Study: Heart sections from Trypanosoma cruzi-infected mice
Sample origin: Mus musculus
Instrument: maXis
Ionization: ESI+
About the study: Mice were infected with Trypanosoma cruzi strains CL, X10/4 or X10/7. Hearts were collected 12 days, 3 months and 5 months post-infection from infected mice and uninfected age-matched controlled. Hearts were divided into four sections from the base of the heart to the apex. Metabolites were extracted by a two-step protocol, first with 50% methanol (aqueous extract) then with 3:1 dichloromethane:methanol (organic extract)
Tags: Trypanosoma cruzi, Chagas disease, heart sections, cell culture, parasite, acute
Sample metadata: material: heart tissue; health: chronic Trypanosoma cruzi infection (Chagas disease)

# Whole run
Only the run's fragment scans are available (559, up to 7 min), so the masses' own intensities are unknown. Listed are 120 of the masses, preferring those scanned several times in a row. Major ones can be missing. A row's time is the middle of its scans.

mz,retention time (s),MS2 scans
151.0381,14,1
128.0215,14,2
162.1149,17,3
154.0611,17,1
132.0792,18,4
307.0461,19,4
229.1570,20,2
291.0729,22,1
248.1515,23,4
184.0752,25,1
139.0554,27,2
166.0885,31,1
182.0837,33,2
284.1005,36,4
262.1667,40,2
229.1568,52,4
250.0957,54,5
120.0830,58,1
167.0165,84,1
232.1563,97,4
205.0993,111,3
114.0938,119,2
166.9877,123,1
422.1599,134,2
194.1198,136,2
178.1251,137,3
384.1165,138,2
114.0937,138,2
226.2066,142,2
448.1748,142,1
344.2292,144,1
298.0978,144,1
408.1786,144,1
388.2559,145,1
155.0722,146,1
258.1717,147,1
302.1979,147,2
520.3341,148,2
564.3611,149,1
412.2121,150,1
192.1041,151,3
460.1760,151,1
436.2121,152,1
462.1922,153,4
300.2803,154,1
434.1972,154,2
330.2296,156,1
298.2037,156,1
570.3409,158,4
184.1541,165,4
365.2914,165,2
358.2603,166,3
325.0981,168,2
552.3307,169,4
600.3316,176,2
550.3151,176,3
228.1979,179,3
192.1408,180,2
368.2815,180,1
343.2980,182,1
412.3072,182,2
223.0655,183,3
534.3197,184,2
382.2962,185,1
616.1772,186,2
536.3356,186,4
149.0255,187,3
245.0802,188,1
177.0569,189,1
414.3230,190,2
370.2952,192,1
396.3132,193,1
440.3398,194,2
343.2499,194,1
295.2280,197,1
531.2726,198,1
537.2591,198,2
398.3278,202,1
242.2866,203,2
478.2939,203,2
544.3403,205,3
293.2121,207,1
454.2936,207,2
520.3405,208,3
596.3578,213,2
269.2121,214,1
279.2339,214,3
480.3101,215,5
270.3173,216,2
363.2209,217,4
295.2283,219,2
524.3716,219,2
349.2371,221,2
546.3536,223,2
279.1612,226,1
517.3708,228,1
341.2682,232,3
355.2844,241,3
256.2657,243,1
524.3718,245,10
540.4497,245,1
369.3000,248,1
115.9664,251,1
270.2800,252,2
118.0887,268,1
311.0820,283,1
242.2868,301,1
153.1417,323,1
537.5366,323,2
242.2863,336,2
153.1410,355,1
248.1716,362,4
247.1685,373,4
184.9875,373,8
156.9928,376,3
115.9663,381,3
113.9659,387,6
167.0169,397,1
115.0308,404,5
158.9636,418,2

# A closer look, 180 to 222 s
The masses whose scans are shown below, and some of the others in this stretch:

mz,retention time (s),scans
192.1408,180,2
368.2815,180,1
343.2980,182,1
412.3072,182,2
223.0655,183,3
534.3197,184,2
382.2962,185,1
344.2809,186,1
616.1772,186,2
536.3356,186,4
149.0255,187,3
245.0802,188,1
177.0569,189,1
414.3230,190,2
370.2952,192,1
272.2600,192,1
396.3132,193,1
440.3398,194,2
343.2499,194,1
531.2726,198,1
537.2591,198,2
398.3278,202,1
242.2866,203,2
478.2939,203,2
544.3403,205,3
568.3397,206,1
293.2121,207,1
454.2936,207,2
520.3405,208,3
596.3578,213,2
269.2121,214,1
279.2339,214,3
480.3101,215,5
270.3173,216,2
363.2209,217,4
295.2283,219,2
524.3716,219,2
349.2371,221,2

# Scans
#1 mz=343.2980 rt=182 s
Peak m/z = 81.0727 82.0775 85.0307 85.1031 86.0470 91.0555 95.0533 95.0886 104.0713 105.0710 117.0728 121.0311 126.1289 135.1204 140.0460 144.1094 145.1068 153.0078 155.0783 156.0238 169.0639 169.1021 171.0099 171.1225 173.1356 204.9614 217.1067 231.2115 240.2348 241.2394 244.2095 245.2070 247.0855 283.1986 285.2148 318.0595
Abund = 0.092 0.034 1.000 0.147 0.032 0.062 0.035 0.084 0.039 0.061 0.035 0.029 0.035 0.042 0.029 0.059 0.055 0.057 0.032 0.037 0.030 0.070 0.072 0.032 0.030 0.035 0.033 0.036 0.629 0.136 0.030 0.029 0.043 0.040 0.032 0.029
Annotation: Tentative composition C19H39N2O3+. Much of the strong signal is not assigned to this ion.

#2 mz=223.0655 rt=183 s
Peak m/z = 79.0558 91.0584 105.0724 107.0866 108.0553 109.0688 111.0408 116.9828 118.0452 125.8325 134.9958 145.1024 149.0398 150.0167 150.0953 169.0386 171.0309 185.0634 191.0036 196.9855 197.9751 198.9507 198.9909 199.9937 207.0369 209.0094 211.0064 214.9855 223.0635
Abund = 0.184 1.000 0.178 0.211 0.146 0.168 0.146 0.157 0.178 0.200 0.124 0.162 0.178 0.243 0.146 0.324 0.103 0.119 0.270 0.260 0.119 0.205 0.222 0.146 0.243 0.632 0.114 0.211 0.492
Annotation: Tentative composition C9H19S3+. This scan alone may not settle the call. Much of the strong signal is not assigned to this ion.

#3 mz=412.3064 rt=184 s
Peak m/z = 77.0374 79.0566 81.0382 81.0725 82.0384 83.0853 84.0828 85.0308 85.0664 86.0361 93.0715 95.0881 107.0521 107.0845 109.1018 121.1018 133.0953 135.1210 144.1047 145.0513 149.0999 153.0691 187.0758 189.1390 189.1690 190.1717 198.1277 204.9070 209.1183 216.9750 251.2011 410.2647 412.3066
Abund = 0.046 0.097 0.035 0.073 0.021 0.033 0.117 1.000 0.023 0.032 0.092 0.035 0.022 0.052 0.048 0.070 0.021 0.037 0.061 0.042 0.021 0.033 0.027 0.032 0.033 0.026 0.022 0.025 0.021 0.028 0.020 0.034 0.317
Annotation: Tentative composition C23H42NO5+. This scan alone may not settle the call. Much of the strong signal is not assigned to this ion.

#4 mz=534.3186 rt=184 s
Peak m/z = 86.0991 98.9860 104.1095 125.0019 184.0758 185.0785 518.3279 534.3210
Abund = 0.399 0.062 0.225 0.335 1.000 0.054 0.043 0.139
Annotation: Likely the lipid PC 18:2 (C26H48NO8P, [M+H]+).
Peak formulas, by exact mass:
534.3210 precursor
184.0758 C12H10NO+

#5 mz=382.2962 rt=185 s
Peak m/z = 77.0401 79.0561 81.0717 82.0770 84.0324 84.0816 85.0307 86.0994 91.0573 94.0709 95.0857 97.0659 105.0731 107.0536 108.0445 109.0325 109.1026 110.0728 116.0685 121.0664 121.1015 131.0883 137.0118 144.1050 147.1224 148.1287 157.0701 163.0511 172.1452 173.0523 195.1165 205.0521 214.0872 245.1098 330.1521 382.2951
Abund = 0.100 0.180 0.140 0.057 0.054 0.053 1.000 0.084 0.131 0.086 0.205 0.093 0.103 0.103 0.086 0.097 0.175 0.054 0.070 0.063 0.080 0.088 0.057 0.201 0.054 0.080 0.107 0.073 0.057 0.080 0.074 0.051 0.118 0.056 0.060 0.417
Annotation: Tentative composition C22H40NO4+. Much of the strong signal is not assigned to this ion.

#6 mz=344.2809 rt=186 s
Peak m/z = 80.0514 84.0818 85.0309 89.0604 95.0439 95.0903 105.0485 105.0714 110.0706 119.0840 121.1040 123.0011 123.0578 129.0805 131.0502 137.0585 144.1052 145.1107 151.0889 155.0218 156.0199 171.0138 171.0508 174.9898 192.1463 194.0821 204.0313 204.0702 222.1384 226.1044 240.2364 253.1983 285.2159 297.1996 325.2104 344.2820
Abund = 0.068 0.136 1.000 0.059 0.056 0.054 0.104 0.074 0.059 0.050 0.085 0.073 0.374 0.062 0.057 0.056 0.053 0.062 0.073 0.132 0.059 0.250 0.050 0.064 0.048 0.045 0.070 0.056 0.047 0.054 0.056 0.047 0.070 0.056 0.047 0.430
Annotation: The ion is C19H38NO4+. This scan alone may not settle the call. Much of the strong signal is not assigned to this ion.

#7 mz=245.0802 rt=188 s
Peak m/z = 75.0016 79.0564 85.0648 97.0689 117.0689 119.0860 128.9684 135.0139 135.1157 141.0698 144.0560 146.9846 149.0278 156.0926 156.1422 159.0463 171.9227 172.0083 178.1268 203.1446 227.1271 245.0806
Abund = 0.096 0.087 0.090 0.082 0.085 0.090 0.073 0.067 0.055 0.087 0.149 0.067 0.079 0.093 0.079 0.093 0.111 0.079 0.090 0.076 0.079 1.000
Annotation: The ion is C12H14NaO4+. Another ion of the same compound would help confirm this.

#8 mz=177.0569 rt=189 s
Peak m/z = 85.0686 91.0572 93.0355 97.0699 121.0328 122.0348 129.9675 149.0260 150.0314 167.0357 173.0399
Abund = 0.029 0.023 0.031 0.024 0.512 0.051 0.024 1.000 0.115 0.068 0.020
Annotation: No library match. Ranked ion formulas (unconfirmed): C7H13O3S+, score 0.39. Precursor loses C2H4 to 149.0260.

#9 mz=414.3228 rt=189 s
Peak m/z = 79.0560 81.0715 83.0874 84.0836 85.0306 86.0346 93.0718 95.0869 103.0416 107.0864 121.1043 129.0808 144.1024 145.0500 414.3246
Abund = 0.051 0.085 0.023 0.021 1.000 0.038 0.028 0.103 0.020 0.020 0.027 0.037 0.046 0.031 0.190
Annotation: The ion is C23H44NO5+. Another ion of the same compound would help confirm this. Much of the strong signal is not assigned to this ion.

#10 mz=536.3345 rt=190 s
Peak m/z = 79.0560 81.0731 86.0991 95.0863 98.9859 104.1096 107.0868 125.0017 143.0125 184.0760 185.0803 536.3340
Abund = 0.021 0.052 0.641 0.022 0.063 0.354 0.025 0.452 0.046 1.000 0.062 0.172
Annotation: Likely formula C26H50NO8P ([M+H]+, ion C26H51NO8P+). Likely class: Glycerophospholipids.
Peak formulas, by exact mass:
184.0760 C12H10NO+

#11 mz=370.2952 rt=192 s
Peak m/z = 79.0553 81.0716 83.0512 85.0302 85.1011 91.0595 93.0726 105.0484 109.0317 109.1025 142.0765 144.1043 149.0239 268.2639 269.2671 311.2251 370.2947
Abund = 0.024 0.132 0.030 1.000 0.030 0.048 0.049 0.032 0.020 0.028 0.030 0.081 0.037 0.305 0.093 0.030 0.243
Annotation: The ion is C21H40NO4+. This scan alone may not settle the call. Much of the strong signal is not assigned to this ion.

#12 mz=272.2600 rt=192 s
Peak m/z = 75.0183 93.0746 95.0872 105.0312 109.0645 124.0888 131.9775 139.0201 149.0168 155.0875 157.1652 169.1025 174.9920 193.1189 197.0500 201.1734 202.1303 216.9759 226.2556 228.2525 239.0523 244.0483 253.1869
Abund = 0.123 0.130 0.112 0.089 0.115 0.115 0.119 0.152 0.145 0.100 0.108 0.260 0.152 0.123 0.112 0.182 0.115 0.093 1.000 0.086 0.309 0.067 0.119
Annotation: Tentative composition C16H34NO2+. Much of the strong signal is not assigned to this ion.

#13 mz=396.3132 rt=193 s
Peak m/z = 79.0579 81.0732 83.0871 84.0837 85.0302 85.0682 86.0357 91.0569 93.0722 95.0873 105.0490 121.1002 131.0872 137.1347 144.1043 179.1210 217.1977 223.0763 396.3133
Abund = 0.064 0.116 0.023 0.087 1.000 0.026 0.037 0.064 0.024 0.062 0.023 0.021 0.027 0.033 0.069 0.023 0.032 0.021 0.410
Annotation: The ion is C23H42NO4+. This scan alone may not settle the call. Much of the strong signal is not assigned to this ion.

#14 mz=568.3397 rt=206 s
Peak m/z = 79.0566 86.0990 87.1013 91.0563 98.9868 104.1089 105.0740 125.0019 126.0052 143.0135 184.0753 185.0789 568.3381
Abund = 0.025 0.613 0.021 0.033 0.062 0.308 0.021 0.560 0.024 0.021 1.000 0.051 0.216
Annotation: C30H50NO7P, seen as [M+H]+: LPC 22:6. Belongs to lysophosphatidylcholine.

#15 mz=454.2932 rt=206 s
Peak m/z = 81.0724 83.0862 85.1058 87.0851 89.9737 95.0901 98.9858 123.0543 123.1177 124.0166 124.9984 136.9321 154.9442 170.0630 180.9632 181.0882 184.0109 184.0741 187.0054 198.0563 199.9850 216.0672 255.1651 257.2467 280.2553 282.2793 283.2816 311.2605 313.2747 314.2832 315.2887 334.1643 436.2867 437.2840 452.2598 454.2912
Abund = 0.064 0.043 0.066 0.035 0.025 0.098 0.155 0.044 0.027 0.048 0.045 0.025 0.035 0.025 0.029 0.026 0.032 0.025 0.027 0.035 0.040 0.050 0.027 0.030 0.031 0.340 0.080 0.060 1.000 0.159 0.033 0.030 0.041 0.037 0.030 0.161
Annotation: LPE 16:0, C21H44NO7P, [M+H]+; lysophosphatidylethanolamine by its class-specific fragments.
Peak formulas, by exact mass:
454.2912 precursor
436.2867 C21H43NO6P+ (loss of H2O)
313.2747 C19H37O3+ (loss of C2H8NO4P)
311.2605 C19H35O3+
282.2793 C18H36NO+ (loss of C3H9O6P)
124.0166 C2H7NO3P+
98.9858 H4O4P+
83.0862 C6H11+

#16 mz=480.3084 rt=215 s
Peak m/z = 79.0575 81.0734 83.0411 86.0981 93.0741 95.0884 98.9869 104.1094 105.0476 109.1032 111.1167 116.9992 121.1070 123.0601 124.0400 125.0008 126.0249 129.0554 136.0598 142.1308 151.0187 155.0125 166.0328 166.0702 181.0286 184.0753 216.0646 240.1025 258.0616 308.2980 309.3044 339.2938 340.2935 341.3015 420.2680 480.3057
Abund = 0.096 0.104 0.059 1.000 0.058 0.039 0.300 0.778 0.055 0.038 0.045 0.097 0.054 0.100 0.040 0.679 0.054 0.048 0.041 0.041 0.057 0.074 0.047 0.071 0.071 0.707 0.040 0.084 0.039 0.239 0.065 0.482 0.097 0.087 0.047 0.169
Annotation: The ion is C23H47NO7P+. Likely class: Glycerophospholipids.
Peak formulas, by exact mass:
480.3057 precursor
308.2980 C20H38NO+ (loss of C3H9O6P)
136.0598 C4H10NO4+
129.0554 C6H9O3+
125.0008 C2H6O4P+
111.1167 C8H15+
86.0981 C5H12N+

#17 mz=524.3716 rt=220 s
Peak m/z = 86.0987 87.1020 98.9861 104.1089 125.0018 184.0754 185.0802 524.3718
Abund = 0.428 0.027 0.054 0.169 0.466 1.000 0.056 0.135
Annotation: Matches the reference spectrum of LPC 18:0: C26H54NO7P, ion [M+H]+. Alternative with the same formula: LPC 18:0 or its isomer PC O-18:0. Compound class: lysophosphatidylcholine.

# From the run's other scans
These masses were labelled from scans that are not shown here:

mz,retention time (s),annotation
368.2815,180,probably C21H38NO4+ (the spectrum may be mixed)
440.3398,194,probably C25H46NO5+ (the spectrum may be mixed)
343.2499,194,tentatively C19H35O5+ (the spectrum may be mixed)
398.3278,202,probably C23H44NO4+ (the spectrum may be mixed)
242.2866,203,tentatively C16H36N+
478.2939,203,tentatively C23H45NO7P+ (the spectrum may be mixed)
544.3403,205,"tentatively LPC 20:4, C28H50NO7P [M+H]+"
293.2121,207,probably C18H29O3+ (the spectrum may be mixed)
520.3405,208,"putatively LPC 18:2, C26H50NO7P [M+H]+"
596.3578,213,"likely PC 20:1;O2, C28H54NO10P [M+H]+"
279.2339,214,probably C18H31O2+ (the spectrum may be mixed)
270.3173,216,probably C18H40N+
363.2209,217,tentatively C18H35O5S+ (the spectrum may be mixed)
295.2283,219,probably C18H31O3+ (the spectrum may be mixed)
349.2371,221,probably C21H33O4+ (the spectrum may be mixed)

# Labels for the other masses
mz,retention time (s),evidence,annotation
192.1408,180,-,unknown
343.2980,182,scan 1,tentatively C19H39N2O3+ (the spectrum may be mixed)
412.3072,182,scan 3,tentatively C23H42NO5+ (the spectrum may be mixed)
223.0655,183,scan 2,tentatively C9H19S3+ (the spectrum may be mixed)
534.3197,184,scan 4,"likely PC 18:2, C26H48NO8P [M+H]+"
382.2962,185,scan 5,tentatively C22H40NO4+ (the spectrum may be mixed)
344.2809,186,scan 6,probably C19H38NO4+ (the spectrum may be mixed)
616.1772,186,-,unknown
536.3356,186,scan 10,probably C26H50NO8P [M+H]+
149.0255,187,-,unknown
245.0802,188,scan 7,probably C12H14NaO4+
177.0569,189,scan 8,unknown
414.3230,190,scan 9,probably C23H44NO5+ (the spectrum may be mixed)
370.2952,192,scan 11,probably C21H40NO4+ (the spectrum may be mixed)
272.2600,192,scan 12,tentatively C16H34NO2+ (the spectrum may be mixed)
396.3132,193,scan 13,probably C23H42NO4+ (the spectrum may be mixed)
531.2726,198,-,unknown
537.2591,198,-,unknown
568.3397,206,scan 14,"putatively LPC 22:6, C30H50NO7P [M+H]+"
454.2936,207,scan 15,"LPE 16:0, C21H44NO7P [M+H]+"
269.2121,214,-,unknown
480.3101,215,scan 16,C23H47NO7P+
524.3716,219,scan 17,"putatively LPC 18:0 or an isomer, C26H54NO7P [M+H]+"